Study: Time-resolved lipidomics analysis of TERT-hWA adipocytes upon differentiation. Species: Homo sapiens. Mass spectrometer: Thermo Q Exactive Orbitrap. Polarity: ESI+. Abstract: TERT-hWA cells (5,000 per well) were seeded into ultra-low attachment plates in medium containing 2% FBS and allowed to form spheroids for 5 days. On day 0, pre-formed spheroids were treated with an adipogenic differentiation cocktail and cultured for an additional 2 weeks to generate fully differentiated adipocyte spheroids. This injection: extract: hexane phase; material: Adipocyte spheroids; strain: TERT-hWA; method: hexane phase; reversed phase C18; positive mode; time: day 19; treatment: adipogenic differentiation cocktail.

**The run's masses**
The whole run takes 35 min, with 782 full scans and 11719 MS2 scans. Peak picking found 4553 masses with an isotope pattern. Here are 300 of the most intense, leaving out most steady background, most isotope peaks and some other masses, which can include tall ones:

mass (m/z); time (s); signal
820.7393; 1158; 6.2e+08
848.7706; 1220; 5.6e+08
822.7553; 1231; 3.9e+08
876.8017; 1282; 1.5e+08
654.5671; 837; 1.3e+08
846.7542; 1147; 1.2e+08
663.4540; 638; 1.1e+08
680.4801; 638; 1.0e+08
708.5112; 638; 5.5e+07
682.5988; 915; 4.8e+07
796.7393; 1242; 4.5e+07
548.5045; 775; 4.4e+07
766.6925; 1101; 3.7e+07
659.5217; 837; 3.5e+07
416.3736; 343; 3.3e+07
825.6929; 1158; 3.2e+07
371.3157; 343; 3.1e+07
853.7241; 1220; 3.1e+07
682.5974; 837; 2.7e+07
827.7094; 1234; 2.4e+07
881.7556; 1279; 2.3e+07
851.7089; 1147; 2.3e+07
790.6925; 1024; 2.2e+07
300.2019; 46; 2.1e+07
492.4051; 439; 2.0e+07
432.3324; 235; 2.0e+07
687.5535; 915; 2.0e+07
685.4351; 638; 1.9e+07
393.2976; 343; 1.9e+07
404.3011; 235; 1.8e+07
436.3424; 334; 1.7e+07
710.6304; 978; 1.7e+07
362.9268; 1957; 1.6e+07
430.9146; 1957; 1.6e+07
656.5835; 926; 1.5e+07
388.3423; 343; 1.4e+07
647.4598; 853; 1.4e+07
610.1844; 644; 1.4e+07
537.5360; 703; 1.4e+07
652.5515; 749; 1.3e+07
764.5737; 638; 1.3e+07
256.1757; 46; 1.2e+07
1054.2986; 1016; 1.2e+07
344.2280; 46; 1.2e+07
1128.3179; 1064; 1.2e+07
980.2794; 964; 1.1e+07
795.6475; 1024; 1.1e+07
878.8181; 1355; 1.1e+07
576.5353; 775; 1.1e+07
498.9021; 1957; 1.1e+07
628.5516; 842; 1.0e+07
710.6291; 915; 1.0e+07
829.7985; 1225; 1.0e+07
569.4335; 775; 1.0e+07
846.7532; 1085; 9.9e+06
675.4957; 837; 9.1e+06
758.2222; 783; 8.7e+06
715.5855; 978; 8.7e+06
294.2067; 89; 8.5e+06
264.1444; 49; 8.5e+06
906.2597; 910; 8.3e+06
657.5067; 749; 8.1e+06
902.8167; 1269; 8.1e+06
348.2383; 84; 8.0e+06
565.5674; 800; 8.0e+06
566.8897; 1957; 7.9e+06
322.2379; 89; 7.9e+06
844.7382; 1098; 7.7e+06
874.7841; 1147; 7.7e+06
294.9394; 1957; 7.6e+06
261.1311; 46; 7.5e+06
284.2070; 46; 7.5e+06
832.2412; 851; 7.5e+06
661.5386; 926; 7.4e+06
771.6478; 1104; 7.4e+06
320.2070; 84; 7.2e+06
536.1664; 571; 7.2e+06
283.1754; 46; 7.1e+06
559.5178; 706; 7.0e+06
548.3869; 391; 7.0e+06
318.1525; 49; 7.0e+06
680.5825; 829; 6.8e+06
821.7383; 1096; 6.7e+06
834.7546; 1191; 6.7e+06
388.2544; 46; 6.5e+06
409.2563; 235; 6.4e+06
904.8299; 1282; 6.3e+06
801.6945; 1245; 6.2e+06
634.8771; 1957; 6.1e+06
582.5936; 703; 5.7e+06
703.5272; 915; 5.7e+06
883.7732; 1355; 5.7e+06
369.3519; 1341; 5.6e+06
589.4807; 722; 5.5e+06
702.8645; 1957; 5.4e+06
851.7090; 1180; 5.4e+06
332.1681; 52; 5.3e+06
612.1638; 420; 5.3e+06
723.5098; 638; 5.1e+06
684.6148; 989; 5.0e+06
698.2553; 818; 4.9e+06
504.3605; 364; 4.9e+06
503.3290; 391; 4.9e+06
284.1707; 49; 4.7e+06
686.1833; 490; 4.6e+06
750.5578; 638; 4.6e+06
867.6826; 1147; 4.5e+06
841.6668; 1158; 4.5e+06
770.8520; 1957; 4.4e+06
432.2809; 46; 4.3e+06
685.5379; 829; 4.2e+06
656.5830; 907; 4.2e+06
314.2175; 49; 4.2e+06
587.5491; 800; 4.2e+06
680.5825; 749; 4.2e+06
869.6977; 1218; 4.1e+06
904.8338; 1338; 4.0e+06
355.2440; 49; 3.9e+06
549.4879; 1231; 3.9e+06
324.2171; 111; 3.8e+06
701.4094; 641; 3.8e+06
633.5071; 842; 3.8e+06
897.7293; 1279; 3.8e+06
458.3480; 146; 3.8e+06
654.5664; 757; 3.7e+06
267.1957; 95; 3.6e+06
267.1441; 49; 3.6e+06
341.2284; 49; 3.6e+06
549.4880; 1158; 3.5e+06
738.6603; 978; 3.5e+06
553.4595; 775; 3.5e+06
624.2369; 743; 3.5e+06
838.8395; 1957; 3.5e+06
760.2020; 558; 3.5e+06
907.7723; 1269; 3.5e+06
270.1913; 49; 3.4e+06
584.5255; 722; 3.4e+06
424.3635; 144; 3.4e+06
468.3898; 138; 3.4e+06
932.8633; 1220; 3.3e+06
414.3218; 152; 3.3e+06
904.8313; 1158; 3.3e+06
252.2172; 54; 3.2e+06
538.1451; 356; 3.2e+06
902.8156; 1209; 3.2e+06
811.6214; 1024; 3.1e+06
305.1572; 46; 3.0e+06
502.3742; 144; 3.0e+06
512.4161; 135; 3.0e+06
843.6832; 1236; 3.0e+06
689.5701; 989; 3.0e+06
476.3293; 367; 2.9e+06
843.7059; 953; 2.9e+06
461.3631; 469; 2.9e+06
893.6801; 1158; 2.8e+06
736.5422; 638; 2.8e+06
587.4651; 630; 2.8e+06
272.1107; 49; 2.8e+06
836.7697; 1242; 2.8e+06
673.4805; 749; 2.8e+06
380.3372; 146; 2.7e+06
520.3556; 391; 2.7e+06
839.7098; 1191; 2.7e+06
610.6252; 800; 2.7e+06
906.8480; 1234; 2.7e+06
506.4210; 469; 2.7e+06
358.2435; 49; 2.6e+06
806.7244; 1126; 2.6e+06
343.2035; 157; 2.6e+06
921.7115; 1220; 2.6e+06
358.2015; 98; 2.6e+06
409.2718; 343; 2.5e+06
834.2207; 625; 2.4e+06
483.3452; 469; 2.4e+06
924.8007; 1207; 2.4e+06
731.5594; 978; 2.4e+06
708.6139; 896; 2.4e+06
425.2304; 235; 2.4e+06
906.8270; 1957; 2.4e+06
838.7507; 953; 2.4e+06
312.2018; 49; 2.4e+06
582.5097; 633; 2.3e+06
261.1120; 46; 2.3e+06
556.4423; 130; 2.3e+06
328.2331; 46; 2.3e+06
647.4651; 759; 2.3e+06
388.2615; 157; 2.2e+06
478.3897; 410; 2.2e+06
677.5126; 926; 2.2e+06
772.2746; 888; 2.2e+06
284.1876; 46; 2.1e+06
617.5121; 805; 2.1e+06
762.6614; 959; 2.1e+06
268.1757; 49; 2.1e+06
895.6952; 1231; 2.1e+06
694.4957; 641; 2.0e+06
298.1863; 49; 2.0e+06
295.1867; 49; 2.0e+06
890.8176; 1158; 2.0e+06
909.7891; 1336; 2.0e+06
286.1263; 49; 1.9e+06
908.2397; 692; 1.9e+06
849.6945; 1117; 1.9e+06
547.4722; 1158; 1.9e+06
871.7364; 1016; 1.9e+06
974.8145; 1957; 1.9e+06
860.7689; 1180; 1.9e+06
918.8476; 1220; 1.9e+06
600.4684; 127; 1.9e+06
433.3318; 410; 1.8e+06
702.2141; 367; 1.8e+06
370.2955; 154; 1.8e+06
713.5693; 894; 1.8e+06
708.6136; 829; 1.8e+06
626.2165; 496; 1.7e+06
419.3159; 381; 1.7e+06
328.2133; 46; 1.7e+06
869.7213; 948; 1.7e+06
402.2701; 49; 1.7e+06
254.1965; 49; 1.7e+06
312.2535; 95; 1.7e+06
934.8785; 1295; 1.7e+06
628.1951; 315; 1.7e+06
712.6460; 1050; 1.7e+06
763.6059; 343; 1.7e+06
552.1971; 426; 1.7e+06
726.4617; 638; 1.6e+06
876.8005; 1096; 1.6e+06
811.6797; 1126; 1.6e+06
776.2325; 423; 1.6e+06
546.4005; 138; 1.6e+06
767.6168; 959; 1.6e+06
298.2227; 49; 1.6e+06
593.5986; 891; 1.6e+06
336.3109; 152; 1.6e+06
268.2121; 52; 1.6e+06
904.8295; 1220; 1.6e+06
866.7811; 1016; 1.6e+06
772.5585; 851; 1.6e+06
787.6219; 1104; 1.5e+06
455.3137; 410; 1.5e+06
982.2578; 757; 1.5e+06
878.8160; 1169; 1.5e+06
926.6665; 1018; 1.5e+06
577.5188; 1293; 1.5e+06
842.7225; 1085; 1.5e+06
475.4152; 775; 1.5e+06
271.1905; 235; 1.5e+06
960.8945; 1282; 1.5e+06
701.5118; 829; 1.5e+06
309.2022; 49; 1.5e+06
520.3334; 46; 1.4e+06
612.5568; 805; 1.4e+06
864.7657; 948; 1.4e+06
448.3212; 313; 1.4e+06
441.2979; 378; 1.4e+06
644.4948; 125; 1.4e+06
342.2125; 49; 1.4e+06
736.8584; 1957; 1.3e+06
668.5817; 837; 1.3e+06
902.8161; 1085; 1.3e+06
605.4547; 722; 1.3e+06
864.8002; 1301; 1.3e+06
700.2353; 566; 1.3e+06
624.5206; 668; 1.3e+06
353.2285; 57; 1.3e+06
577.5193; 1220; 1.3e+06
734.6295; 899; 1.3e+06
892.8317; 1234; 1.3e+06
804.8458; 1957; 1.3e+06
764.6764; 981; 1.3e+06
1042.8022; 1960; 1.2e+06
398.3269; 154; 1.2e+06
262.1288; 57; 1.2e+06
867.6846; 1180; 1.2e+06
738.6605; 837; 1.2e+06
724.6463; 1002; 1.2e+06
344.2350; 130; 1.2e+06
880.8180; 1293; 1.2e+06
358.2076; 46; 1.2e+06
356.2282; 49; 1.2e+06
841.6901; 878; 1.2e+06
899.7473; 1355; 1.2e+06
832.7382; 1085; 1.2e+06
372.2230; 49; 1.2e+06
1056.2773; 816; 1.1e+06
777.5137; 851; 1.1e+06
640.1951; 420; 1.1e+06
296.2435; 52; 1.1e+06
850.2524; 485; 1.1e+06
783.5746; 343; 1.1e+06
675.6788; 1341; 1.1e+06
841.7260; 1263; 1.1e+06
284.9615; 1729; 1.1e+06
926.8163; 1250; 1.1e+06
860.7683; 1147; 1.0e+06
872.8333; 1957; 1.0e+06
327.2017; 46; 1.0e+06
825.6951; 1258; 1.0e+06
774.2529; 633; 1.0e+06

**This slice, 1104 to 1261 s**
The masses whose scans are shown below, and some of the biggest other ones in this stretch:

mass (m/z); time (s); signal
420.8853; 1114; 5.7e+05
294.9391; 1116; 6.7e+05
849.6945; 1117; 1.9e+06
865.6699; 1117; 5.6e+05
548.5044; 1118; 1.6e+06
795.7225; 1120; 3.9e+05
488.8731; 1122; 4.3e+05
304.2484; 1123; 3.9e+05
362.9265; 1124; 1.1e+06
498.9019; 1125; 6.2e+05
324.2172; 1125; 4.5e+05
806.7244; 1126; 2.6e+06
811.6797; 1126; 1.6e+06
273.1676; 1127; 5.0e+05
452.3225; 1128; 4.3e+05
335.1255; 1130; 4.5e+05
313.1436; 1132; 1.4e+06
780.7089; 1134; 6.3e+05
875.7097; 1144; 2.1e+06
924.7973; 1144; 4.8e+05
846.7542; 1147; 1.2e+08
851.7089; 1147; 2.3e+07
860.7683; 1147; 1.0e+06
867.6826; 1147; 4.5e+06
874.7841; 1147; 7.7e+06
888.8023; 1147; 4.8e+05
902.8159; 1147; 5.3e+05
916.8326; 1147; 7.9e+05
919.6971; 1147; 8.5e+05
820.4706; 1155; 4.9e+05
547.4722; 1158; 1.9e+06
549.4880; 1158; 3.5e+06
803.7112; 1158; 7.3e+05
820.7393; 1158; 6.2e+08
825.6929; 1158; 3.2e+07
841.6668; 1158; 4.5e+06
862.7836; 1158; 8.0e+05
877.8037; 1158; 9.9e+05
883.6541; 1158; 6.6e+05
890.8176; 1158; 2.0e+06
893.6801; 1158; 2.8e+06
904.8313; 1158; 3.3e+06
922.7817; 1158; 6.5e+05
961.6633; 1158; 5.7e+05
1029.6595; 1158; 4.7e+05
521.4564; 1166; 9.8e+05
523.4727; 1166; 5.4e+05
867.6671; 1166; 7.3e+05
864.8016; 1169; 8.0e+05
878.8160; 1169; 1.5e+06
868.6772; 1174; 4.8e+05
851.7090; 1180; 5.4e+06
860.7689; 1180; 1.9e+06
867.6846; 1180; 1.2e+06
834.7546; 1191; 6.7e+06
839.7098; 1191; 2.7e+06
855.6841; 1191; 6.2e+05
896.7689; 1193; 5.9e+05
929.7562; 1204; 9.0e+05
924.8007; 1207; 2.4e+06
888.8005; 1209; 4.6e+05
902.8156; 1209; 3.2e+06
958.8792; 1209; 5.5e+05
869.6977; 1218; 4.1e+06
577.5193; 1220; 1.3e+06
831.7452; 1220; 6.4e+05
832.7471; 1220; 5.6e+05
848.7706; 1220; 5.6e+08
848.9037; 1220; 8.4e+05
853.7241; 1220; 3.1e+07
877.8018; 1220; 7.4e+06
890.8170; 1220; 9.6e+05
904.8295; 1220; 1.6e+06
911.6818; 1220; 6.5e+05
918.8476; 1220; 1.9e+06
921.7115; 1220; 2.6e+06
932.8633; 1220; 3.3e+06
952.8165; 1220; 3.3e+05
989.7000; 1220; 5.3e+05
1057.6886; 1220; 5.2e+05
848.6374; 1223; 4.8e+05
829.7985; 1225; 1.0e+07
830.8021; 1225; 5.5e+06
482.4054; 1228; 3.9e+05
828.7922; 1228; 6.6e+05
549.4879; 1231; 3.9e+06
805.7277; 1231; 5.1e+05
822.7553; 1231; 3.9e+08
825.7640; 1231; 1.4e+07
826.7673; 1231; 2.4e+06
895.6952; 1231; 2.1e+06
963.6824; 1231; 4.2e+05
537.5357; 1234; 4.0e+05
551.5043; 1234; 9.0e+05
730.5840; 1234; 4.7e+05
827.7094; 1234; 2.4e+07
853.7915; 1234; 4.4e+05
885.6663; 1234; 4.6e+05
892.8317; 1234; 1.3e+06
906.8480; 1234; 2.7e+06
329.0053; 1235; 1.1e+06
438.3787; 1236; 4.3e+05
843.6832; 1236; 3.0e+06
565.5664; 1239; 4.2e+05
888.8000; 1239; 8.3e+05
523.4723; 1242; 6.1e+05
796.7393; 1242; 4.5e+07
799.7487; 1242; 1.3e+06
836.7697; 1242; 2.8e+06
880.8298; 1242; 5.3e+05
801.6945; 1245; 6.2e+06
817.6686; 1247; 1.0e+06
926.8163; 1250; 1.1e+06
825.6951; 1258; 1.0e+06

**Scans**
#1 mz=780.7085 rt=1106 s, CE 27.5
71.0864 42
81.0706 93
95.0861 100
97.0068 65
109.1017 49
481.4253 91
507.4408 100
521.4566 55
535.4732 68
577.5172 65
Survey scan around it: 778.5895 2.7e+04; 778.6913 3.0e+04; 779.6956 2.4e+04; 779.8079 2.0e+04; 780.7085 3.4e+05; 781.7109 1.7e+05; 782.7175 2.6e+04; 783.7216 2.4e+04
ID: Composition C48H94NO6+; not identified further. Class: Glycerolipids.
Annotated peaks:
71.0864 C5H11+
81.0706 C6H9+
95.0861 C7H11+
109.1017 C8H13+
535.4732 C34H63O4+

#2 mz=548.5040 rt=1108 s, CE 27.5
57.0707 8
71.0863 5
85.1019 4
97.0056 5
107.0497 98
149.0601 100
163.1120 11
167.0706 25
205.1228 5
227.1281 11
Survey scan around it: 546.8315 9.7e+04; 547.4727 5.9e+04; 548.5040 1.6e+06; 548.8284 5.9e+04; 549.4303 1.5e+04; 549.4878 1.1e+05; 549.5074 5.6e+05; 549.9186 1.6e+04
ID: [M+NH4]+ of C35H62O3; probably Irganox 1076, CCCCCCCCCCCCCCCCCCOC(=O)CCc1cc(C(C)(C)C)c(O)c(C(C)(C)C)c1 or a near isomer.
Annotated peaks:
57.0707 C4H9+
71.0863 C5H11+
85.1019 C6H13+
107.0497 C7H7O+
149.0601 C9H9O2+
163.1120 C11H15O+
167.0706 C9H11O3+
205.1228 C13H17O2+

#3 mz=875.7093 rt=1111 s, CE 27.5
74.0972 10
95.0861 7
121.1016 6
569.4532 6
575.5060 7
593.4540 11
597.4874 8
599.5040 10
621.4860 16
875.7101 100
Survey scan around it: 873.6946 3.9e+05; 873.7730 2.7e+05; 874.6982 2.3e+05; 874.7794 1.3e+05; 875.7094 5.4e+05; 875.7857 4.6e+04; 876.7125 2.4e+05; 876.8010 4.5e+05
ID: Ion C55H96NaO6+, likely [M+Na]+ of C55H96O6; structure open. A better scan would help confirm this.
Annotated peaks:
95.0861 C7H11+
121.1016 C9H13+
575.5060 C37H67O4+
597.4874 C37H66NaO4+
621.4860 C39H66NaO4+
875.7101 C55H96NaO6+ precursor

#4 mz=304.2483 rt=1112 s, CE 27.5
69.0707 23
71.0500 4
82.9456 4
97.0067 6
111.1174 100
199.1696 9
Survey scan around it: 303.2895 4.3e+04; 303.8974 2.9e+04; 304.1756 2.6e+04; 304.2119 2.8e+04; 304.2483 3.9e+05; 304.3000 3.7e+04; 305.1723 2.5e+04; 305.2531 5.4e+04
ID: [M+NH4]+ of C16H30O4, probably 2,2,4-Trimethyl-1,3-pentadienol diisobutyrate, CC(C)C(=O)OCC(C)(C)C(OC(=O)C(C)C)C(C)C.
Annotated peaks:
69.0707 C5H9+
71.0500 C4H7O+
111.1174 C8H15+
199.1696 C12H23O2+
Chance of each structure for C16H30O4 [M+NH4]+:
2,2,4-Trimethyl-1,3-pentadienol diisobutyrate, CC(C)C(=O)OCC(C)(C)C(OC(=O)C(C)C)C(C)C: 88%
(3-butanoyloxy-2,2,4-trimethylpentyl) butanoate, CCCC(=O)OCC(C)(C)C(OC(=O)CCC)C(C)C: 4%
other: 8%

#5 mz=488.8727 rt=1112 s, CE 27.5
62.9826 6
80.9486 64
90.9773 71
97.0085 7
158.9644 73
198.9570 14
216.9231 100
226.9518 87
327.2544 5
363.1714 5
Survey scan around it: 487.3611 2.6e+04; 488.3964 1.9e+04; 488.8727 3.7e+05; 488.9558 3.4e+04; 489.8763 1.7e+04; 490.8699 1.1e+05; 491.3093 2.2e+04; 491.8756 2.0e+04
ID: Likely inorganic or metal-containing ion.

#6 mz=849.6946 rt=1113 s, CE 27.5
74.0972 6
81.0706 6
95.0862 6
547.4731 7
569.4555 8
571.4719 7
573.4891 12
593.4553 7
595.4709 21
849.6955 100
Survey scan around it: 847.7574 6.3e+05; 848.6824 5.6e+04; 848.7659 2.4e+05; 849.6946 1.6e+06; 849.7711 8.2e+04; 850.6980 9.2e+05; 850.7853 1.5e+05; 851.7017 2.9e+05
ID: Best ion formula, uncertain: C53H94NaO6+.
Annotated peaks:
81.0706 C6H9+
95.0862 C7H11+
569.4555 C35H62NaO4+
571.4719 C35H64NaO4+
593.4553 C37H62NaO4+
595.4709 C37H64NaO4+
849.6955 C53H94NaO6+ precursor

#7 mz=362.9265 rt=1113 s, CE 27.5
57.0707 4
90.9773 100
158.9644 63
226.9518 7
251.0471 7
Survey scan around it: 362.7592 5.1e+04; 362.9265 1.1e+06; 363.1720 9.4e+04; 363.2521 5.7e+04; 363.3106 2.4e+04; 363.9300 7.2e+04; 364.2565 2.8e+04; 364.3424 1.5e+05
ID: Likely salt cluster ion.

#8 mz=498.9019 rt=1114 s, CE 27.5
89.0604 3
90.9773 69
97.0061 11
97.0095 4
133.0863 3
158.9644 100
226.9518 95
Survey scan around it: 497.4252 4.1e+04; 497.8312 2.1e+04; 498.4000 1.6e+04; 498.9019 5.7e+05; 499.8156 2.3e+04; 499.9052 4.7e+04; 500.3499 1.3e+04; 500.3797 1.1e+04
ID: Likely salt cluster ion.

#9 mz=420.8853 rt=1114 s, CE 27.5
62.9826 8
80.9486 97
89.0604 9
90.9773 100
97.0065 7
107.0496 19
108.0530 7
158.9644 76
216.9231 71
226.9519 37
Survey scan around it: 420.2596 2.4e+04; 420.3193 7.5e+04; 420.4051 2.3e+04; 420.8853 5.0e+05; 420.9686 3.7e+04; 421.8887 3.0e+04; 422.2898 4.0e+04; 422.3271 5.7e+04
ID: Likely inorganic or metal-containing ion.

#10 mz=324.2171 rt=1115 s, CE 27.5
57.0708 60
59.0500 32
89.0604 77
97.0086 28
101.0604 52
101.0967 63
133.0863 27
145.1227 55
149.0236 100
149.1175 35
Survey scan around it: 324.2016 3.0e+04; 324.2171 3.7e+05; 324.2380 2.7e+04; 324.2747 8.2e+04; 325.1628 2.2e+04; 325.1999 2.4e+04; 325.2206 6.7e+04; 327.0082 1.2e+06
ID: Tentatively Dipentyl phthalate, CCCCCOC(=O)c1ccccc1C(=O)OCCCCC or a related isomer (C18H26O4, [M+NH4]+).
Annotated peaks:
57.0708 C4H9+
59.0500 C3H7O+
101.0604 C5H9O2+
101.0967 C6H13O+
145.1227 C8H17O2+
149.0236 C8H5O3+
149.1175 C7H17O3+

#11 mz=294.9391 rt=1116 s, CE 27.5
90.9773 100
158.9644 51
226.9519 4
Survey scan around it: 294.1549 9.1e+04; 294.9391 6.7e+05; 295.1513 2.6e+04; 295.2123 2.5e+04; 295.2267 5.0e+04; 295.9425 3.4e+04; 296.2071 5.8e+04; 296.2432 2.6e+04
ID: Likely salt cluster ion.

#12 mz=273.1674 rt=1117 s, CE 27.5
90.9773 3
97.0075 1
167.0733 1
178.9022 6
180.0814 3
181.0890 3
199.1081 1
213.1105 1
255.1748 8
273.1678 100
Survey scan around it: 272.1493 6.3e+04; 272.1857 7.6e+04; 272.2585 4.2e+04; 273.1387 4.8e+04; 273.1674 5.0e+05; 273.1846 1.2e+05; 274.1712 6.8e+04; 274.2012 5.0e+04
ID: Composition C12H26NaO5+; not identified further. This ion alone may not settle the call.

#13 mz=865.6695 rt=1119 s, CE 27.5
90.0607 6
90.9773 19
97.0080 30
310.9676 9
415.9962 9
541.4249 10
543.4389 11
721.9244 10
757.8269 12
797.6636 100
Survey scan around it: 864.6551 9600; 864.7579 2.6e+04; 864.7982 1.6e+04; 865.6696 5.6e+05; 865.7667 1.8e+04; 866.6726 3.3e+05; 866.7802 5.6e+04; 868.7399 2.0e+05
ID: Composition C53H94KO6+; not identified further. This ion alone may not settle the call.

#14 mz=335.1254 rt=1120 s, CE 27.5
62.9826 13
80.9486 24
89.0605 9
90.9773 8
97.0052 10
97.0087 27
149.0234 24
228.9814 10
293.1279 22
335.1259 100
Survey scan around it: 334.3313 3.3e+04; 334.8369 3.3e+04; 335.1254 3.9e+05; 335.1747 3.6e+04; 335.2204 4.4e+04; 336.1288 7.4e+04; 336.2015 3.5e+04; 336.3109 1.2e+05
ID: Composition C19H20NaO4+; not identified further. This ion alone may not settle the call.

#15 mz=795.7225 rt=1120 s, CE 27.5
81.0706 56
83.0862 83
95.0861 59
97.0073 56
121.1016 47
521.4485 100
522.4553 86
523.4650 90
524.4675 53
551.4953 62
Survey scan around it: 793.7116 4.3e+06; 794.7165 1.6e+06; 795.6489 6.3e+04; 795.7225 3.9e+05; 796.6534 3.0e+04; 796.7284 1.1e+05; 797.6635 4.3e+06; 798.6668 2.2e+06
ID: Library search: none. No confident formula. Small ions: 121.1016 C9H13+, 95.0861 C7H11+, 83.0862 C6H11+, 81.0706 C6H9+.

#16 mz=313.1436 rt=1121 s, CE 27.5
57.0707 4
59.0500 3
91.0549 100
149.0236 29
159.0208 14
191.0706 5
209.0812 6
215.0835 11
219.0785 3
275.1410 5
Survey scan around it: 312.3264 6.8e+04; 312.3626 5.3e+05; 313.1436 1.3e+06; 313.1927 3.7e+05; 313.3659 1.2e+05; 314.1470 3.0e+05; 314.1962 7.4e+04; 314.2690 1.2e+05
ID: [M+H]+ of C19H20O4; probably Benzyl butyl phthalate, CCCCOC(=O)c1ccccc1C(=O)OCc1ccccc1 or a near isomer.
Annotated peaks:
57.0707 C4H9+
91.0549 C7H7+
149.0236 C8H5O3+
191.0706 C11H11O3+
209.0812 C11H13O4+

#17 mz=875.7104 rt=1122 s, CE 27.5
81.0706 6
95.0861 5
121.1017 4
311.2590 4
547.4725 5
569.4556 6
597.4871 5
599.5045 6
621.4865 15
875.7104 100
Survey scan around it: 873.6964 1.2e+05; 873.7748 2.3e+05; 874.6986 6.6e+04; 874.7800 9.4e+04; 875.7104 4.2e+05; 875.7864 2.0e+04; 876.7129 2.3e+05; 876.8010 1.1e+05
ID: Ion C55H96NaO6+, likely [M+Na]+ of C55H96O6; structure open. Class: Glycerolipids. A better scan would help confirm this.
Annotated peaks:
81.0706 C6H9+
95.0861 C7H11+
121.1017 C9H13+
311.2590 C19H35O3+
547.4725 C33H64NaO4+
569.4556 C35H62NaO4+
597.4871 C37H66NaO4+
621.4865 C39H66NaO4+
875.7104 C55H96NaO6+ precursor

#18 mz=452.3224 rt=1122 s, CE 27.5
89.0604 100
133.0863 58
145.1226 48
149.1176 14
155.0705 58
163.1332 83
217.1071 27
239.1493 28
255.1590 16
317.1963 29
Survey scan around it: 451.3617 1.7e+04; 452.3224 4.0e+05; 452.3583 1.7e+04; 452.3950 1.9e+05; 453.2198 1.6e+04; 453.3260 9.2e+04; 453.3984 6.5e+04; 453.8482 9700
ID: [M+NH4]+ of C22H42O8, probably Bis[2-(2-butoxyethoxy)ethyl] hexandioate, CCCCOCCOCCOC(=O)CCCCC(=O)OCCOCCOCCCC.
Annotated peaks:
89.0604 C4H9O2+
133.0863 C6H13O3+
145.1226 C8H17O2+
149.1176 C7H17O3+
155.0705 C8H11O3+
163.1332 C8H19O3+
217.1071 C10H17O5+
239.1493 C10H23O6+
Chance of each structure for C22H42O8 [M+NH4]+:
Bis[2-(2-butoxyethoxy)ethyl] hexandioate, CCCCOCCOCCOC(=O)CCCCC(=O)OCCOCCOCCCC: 72%
other: 28%

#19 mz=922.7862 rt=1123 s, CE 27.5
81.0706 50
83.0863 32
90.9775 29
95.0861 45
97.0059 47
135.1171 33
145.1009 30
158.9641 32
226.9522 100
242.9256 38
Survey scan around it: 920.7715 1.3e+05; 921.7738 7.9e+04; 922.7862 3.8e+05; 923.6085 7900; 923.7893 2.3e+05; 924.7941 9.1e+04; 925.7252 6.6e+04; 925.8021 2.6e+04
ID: Best ion formula, uncertain: C59H104NO6+.
Annotated peaks:
81.0706 C6H9+
83.0863 C6H11+
95.0861 C7H11+
135.1171 C10H15+
145.1009 C11H13+

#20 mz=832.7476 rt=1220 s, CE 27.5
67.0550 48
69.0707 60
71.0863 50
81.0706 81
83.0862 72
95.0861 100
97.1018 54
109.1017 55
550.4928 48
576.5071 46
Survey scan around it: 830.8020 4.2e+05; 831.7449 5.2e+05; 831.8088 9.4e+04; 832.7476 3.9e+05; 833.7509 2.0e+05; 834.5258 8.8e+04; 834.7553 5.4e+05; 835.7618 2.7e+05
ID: Best ion formula, uncertain: C53H99O6+.

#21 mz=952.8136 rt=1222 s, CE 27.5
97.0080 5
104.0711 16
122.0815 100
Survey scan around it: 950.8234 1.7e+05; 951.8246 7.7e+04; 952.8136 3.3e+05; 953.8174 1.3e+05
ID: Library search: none. No confident formula. Small ions: 122.0815 C4H12NO3+, 104.0711 C4H10NO2+.

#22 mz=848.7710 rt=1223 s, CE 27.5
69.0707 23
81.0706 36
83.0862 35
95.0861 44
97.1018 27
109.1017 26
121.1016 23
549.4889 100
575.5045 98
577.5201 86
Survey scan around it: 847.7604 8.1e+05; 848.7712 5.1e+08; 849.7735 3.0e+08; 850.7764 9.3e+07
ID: triacylglycerol; TG 50:2; C53H98O6; [M+NH4]+.
Annotated peaks:
69.0707 C5H9+
81.0706 C6H9+
83.0862 C6H11+
95.0861 C7H11+
97.1018 C7H13+
109.1017 C8H13+
121.1016 C9H13+
549.4889 C35H65O4+
575.5045 C37H67O4+
577.5201 C37H69O4+

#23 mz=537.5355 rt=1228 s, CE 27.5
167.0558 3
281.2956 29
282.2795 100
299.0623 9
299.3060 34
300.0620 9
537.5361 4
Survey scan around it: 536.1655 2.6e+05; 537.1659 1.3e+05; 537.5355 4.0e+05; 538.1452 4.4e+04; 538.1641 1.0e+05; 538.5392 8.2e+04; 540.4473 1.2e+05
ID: Best ion formula, uncertain: C34H69N2O2+. This spectrum alone may not be enough to confirm it.
Annotated peaks:
281.2956 C18H37N2+
282.2795 C18H36NO+
299.3060 C18H39N2O+
537.5361 C34H69N2O2+ precursor
Chance of each structure for C34H68N2O2 [M+H]+:
N-[2-(hexadecanoylamino)ethyl]hexadecanamide, CCCCCCCCCCCCCCCC(=O)NCCNC(=O)CCCCCCCCCCCCCCC: 48%
other: 52%

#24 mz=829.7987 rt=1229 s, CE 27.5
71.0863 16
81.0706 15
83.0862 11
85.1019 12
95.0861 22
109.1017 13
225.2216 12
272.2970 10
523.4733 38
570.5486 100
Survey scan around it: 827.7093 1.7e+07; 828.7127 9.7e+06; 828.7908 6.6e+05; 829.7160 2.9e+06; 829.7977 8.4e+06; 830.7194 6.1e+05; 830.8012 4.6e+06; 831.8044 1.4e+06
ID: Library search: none. No confident formula. Small ions: 109.1017 C8H13+, 95.0861 C7H11+, 85.1019 C6H13+, 83.0862 C6H11+, 81.0706 C6H9+, 71.0863 C5H11+.

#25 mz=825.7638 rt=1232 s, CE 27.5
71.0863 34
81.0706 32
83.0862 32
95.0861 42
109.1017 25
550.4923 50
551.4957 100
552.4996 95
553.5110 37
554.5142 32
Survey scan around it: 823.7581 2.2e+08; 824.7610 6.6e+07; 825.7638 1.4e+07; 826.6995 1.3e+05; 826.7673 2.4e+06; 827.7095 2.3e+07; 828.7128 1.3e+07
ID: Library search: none. No confident formula. Small ions: 109.1017 C8H13+, 95.0861 C7H11+, 83.0862 C6H11+, 81.0706 C6H9+, 71.0863 C5H11+.

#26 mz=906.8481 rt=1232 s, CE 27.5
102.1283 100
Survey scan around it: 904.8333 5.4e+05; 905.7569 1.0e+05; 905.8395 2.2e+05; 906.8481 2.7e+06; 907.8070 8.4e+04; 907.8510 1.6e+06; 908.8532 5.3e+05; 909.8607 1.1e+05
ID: Best ion formula, uncertain: C57H112NO6+.

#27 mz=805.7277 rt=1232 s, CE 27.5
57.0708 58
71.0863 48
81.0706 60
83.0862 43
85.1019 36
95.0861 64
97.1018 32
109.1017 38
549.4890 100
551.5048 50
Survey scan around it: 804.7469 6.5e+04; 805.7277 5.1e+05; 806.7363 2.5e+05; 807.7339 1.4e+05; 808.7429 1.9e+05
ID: Best ion formula, uncertain: C51H97O6+.
Annotated peaks:
57.0708 C4H9+
71.0863 C5H11+
81.0706 C6H9+
83.0862 C6H11+
85.1019 C6H13+
95.0861 C7H11+
97.1018 C7H13+
109.1017 C8H13+
549.4890 C35H65O4+
551.5048 C35H67O4+

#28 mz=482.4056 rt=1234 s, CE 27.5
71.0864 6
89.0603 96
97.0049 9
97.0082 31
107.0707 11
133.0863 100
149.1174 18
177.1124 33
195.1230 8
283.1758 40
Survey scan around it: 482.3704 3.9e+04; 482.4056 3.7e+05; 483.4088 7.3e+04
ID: Ion C25H56NO7+, likely [M+NH4]+ of C25H52O7; structure open. Class: Organooxygen compounds.
Annotated peaks:
71.0864 C5H11+
107.0707 C4H11O3+
149.1174 C7H17O3+
195.1230 C8H19O5+
283.1758 C12H27O7+
Chance of each structure for C25H52O7 [M+NH4]+:
CCCCCCCCCCCCCOCCOCCOCCOCCOCCOCCO: 27%
CCCCCCCCCCCC(C)OCCOCCOCCOCCOCCOCCO (in silico): 8%
other: 65%

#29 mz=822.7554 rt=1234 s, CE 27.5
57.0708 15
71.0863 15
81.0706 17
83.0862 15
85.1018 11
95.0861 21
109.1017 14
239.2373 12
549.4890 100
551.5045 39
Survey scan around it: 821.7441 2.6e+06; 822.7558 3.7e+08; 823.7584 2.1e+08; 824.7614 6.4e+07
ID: Elutes with scan 27, and together they fit one molecule, C51H96O6, as [M+H]+ there and [M+NH4]+ here. Level 3: TG 48:1 | C51H96O6 | [M+NH4]+. Only the total of carbons and double bonds is known.
Annotated peaks:
57.0708 C4H9+
71.0863 C5H11+
81.0706 C6H9+
83.0862 C6H11+
85.1018 C6H13+
95.0861 C7H11+
109.1017 C8H13+
239.2373 C16H31O+
549.4890 C35H65O4+
551.5045 C35H67O4+

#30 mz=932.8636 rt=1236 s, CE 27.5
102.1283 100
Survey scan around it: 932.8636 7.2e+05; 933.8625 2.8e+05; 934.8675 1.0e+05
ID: Best ion formula, uncertain: C59H114NO6+. A better scan would help confirm this.

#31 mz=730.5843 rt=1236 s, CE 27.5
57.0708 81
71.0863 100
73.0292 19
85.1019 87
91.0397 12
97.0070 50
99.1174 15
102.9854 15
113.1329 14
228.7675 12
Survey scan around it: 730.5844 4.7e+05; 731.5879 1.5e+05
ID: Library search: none. No confident formula. Small ions: 113.1329 C8H17+, 99.1174 C7H15+, 91.0397 C3H7O3+, 85.1019 C6H13+, 73.0292 C3H5O2+, 71.0863 C5H11+.

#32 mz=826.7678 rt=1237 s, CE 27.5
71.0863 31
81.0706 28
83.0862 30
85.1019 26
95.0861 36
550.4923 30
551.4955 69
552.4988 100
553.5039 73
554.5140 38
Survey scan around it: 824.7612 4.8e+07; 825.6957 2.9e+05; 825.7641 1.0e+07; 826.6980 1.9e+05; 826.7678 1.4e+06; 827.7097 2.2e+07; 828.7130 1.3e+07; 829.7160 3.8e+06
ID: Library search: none. No confident formula. Small ions: 95.0861 C7H11+, 85.1019 C6H13+, 83.0862 C6H11+, 81.0706 C6H9+, 71.0863 C5H11+.

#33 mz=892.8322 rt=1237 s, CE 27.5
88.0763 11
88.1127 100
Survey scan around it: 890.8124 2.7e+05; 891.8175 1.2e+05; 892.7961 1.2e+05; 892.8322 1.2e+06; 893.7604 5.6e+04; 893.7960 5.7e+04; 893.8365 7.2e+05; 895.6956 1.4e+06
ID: Best ion formula, uncertain: C56H110NO6+.

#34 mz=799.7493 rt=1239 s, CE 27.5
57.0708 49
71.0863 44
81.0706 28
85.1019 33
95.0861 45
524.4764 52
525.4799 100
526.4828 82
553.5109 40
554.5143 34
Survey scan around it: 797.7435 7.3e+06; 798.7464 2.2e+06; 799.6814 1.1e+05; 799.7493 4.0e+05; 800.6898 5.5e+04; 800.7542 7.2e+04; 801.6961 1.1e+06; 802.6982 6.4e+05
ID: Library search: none. No confident formula. Small ions: 95.0861 C7H11+, 85.1019 C6H13+, 81.0706 C6H9+, 71.0863 C5H11+.

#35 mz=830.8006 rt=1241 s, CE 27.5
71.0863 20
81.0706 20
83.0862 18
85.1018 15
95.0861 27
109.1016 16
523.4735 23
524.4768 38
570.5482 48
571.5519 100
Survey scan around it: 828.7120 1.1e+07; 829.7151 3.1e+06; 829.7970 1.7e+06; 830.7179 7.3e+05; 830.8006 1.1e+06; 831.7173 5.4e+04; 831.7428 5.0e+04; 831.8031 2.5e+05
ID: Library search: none. No confident formula. Small ions: 109.1016 C8H13+, 95.0861 C7H11+, 85.1018 C6H13+, 83.0862 C6H11+, 81.0706 C6H9+, 71.0863 C5H11+.

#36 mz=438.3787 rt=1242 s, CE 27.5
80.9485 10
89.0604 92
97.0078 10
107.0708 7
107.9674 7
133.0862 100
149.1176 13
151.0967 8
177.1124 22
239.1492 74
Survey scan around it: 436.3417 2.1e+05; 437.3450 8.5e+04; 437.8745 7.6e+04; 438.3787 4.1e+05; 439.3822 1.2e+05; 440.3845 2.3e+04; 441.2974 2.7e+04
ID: Ion C23H52NO6+, likely [M+NH4]+ of C23H48O6; structure open. Class: Organooxygen compounds.
Annotated peaks:
107.0708 C4H11O3+
149.1176 C7H17O3+
151.0967 C6H15O4+
239.1492 C10H23O6+
Chance of each structure for C23H48O6 [M+NH4]+:
2-[2-[2-[2-(2-tridecoxyethoxy)ethoxy]ethoxy]ethoxy]ethanol, CCCCCCCCCCCCCOCCOCCOCCOCCOCCO: 13%
CCCCCCCCCCCC(C)OCCOCCOCCOCCOCCO (in silico): 8%
CCCCCCCC(CCCCC)OCCOCCOCCOCCOCCO: 3%
other: 76%

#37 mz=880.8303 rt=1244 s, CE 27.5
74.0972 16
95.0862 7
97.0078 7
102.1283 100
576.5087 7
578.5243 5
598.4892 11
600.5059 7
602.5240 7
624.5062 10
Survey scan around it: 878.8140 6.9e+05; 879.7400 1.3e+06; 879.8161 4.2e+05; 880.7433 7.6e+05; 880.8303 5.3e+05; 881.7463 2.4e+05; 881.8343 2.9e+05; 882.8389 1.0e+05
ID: Best ion formula, uncertain: C55H110NO6+. The spectrum may be mixed.
Annotated peaks:
95.0862 C7H11+

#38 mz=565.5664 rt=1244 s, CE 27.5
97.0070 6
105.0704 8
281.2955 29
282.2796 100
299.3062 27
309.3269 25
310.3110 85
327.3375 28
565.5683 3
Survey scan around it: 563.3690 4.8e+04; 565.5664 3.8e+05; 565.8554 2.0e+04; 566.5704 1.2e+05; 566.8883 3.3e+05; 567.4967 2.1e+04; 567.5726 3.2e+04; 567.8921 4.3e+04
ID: [M+H]+ of C36H72N2O2; probably N-[2-(hexadecanoylamino)ethyl]octadecanamide, CCCCCCCCCCCCCCCCCC(=O)NCCNC(=O)CCCCCCCCCCCCCCC or a near isomer.
Annotated peaks:
105.0704 C8H9+
281.2955 C18H37N2+
282.2796 C18H36NO+
299.3062 C18H39N2O+
309.3269 C20H41N2+
310.3110 C20H40NO+
327.3375 C20H43N2O+
565.5683 C36H73N2O2+ precursor

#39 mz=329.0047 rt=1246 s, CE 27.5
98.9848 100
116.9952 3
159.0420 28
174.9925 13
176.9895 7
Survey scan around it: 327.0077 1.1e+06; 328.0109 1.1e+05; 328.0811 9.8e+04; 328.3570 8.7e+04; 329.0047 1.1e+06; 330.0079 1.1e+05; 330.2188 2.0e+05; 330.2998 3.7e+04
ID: Best ion formula, uncertain: C9H19Cl3O4P+. The selected precursor is its M+2 isotope peak.

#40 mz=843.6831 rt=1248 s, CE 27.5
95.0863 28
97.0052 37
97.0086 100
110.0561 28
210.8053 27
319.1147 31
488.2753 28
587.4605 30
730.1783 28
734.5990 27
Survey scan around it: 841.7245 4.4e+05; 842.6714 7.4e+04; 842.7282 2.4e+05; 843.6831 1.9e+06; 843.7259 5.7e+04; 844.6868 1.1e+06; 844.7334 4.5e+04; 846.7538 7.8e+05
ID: Composition C51H96KO6+; not identified further. This ion alone may not settle the call.

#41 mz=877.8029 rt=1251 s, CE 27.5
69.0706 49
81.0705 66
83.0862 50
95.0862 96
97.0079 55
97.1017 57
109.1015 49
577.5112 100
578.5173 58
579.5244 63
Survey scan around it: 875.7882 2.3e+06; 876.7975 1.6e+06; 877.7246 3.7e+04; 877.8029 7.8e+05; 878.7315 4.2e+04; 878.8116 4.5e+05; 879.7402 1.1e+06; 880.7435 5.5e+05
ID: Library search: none. No confident formula. Small ions: 109.1015 C8H13+, 97.1017 C7H13+, 95.0862 C7H11+, 83.0862 C6H11+, 81.0705 C6H9+, 69.0706 C5H9+.

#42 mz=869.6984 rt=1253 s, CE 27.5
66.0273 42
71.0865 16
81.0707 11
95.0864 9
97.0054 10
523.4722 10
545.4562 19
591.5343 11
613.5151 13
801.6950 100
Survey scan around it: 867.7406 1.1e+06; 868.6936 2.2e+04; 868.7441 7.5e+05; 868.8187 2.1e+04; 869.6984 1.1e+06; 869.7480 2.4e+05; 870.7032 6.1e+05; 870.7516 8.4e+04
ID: This mass peaks at the same time as that of scan 22, and the two masses fit one molecule, C53H98O6, as [M+NH4]+ there and [M+K]+ here. The ion is then C53H98KO6+.

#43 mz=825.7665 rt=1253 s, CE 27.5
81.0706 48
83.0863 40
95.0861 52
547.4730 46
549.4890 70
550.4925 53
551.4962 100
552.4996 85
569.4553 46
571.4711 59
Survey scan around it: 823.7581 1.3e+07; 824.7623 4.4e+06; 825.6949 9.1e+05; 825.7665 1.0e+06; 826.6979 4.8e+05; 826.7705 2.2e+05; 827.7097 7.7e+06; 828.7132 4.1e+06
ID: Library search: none. No confident formula. Small ions: 95.0861 C7H11+, 83.0863 C6H11+, 81.0706 C6H9+.

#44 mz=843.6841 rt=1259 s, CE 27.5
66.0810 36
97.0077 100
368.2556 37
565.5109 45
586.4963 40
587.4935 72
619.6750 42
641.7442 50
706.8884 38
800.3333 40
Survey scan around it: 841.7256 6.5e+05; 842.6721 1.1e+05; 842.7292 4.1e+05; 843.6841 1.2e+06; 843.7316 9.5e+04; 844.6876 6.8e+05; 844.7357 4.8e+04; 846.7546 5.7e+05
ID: Composition C51H96KO6+; not identified further. This ion alone may not settle the call.

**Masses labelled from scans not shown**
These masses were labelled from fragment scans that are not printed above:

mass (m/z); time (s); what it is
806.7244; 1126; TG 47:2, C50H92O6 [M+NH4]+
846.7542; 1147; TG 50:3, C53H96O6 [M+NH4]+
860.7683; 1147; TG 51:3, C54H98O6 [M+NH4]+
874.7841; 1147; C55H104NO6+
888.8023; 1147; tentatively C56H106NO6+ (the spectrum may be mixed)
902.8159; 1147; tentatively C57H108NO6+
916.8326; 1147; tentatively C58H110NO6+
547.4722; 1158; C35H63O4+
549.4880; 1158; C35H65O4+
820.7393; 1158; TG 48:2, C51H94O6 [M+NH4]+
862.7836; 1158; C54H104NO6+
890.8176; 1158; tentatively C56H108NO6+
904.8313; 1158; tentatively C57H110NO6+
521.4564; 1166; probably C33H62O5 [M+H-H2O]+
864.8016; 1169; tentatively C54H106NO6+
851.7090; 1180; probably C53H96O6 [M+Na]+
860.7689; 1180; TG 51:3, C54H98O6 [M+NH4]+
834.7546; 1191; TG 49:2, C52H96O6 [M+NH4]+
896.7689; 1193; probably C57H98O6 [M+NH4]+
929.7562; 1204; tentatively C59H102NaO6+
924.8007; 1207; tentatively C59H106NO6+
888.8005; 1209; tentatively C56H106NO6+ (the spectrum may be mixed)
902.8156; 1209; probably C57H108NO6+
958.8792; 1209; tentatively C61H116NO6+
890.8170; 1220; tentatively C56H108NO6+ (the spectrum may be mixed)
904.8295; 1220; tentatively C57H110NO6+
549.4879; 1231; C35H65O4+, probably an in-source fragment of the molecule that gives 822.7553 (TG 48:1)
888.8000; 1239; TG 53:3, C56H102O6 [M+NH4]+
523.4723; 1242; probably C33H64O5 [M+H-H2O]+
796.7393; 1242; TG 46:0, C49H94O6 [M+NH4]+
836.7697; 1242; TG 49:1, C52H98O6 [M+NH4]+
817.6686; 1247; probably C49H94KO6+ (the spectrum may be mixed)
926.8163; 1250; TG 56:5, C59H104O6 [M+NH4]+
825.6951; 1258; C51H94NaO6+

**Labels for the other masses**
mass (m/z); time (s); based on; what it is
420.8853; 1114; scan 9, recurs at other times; probably an inorganic or metal-containing ion (perhaps background, or a peak's tail)
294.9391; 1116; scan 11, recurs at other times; probably a salt cluster ion (perhaps background, or a peak's tail)
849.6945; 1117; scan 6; tentatively C53H94NaO6+
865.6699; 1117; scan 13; probably C53H94KO6+
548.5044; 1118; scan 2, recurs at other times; likely Irganox 1076 or an isomer, C35H62O3 [M+NH4]+, usually a lab contaminant (perhaps background, or a peak's tail)
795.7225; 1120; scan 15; unassigned
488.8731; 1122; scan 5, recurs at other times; probably an inorganic or metal-containing ion (perhaps background, or a peak's tail)
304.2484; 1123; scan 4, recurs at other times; likely 2,2,4-Trimethyl-1,3-pentadienol diisobutyrate, C16H30O4 [M+NH4]+, usually a lab contaminant (perhaps background, or a peak's tail)
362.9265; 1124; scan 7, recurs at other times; probably a salt cluster ion (perhaps background, or a peak's tail)
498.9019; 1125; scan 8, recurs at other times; probably a salt cluster ion (perhaps background, or a peak's tail)
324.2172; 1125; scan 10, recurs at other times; tentatively Dipentyl phthalate or an isomer, C18H26O4 [M+NH4]+, usually a lab contaminant (perhaps background, or a peak's tail)
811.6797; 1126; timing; probably [M+Na]+ of the molecule that gives 806.7244 (TG 47:2)
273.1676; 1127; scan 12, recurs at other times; probably C12H26NaO5+ (perhaps background, or a peak's tail)
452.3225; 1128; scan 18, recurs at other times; likely Bis[2-(2-butoxyethoxy)ethyl] hexandioate, C22H42O8 [M+NH4]+, usually a lab contaminant (perhaps background, or a peak's tail)
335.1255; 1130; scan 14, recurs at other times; probably C19H20NaO4+ (perhaps background, or a peak's tail)
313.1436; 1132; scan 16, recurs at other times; likely Benzyl butyl phthalate or an isomer, C19H20O4 [M+H]+, usually a lab contaminant (perhaps background, or a peak's tail)
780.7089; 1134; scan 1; C48H94NO6+
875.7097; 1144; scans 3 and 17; probably C55H96O6 [M+Na]+
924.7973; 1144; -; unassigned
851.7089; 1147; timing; probably [M+Na]+ of the molecule that gives 846.7542 (TG 50:3)
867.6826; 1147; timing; probably [M+K]+ of the molecule that gives 846.7542 (TG 50:3)
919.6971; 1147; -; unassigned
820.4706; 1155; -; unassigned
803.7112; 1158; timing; probably [M+H]+ of the molecule that gives 820.7393 (TG 48:2)
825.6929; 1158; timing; probably [M+Na]+ of the molecule that gives 820.7393 (TG 48:2)
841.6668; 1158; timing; probably [M+K]+ of the molecule that gives 820.7393 (TG 48:2)
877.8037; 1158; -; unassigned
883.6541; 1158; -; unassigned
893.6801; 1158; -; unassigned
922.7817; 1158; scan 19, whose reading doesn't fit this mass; unassigned
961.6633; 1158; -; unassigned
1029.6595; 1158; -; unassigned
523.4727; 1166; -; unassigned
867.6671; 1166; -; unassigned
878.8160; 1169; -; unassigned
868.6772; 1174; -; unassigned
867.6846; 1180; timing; probably [M+K]+ of the molecule that gives 851.7090 (C53H96O6)
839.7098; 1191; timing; probably [M+Na]+ of the molecule that gives 834.7546 (TG 49:2)
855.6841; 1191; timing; probably [M+K]+ of the molecule that gives 834.7546 (TG 49:2)
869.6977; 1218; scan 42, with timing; probably [M+K]+ of the molecule that gives 848.7706 (TG 50:2)
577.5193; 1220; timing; probably an in-source fragment of the molecule that gives 848.7706 (TG 50:2)
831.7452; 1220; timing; probably [M+H]+ of the molecule that gives 848.7706 (TG 50:2)
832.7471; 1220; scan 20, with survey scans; probably an isotope peak of 831.7452
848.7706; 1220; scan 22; TG 50:2, C53H98O6 [M+NH4]+
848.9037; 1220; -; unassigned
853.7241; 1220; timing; probably [M+Na]+ of the molecule that gives 848.7706 (TG 50:2)
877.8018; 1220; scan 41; unassigned
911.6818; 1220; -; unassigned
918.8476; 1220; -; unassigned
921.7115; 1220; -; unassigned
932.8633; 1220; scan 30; tentatively C59H114NO6+
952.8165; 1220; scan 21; unassigned
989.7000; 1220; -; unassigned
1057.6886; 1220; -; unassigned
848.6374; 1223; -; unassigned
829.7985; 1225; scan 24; unassigned
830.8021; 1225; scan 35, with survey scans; probably an isotope peak of 829.7985
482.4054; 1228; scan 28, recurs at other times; probably C25H52O7 [M+NH4]+ (perhaps background, or a peak's tail)
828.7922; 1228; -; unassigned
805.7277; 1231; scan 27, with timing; probably [M+H]+ of the molecule that gives 822.7553 (TG 48:1)
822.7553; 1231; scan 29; TG 48:1, C51H96O6 [M+NH4]+
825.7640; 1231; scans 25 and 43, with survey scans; probably an isotope peak of 822.7553
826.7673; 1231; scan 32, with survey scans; probably an isotope peak of 822.7553
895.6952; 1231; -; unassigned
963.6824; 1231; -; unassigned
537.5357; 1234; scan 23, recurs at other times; tentatively C34H69N2O2+ (perhaps background, or a peak's tail)
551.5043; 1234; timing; probably an in-source fragment of the molecule that gives 822.7553 (TG 48:1)
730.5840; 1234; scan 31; unassigned
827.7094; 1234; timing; probably [M+Na]+ of the molecule that gives 822.7553 (TG 48:1)
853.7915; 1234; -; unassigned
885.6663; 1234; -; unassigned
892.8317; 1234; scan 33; tentatively C56H110NO6+
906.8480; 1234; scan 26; tentatively C57H112NO6+
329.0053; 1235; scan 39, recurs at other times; perhaps an isotope peak of C9H19Cl3O4P+ (perhaps background, or a peak's tail)
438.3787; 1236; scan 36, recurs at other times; probably C23H48O6 [M+NH4]+ (perhaps background, or a peak's tail)
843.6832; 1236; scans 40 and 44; probably C51H96KO6+
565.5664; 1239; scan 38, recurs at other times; likely N-[2-(hexadecanoylamino)ethyl]octadecanamide or an isomer, C36H72N2O2 [M+H]+, usually a lab contaminant (perhaps background, or a peak's tail)
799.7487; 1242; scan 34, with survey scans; probably an isotope peak of 796.7393
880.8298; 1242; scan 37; tentatively C55H110NO6+ (the spectrum may be mixed)
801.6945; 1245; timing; probably [M+Na]+ of the molecule that gives 796.7393 (TG 46:0)

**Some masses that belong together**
- At 1126 s, 2 masses probably come from one molecule, TG 47:2 (C50H92O6): 806.7244 [M+NH4]+ and 811.6797 [M+Na]+.
- At 1147 s, 3 masses probably come from one molecule, TG 50:3 (C53H96O6): 846.7542 [M+NH4]+, 851.7089 [M+Na]+ and 867.6826 [M+K]+.
- At 1158 s, 4 masses probably come from one molecule, TG 48:2 (C51H94O6): 820.7393 [M+NH4]+, 803.7112 [M+H]+, 825.6929 [M+Na]+ and 841.6668 [M+K]+.
- At 1180 s, 2 masses probably come from one molecule, C53H96O6: 851.7090 [M+Na]+ and 867.6846 [M+K]+.
- At 1191 s, 3 masses probably come from one molecule, TG 49:2 (C52H96O6): 834.7546 [M+NH4]+, 839.7098 [M+Na]+ and 855.6841 [M+K]+.
- At 1220 s, 5 masses probably come from one molecule, TG 50:2 (C53H98O6): 848.7706 [M+NH4]+, 831.7452 [M+H]+, 853.7241 [M+Na]+, 869.6977 [M+K]+ and 577.5193 fragment.
- At 1231 s, 5 masses probably come from one molecule, TG 48:1 (C51H96O6): 822.7553 [M+NH4]+, 805.7277 [M+H]+, 827.7094 [M+Na]+, 549.4879 fragment and 551.5043 fragment.
- At 1242 s, 2 masses probably come from one molecule, TG 46:0 (C49H94O6): 796.7393 [M+NH4]+ and 801.6945 [M+Na]+.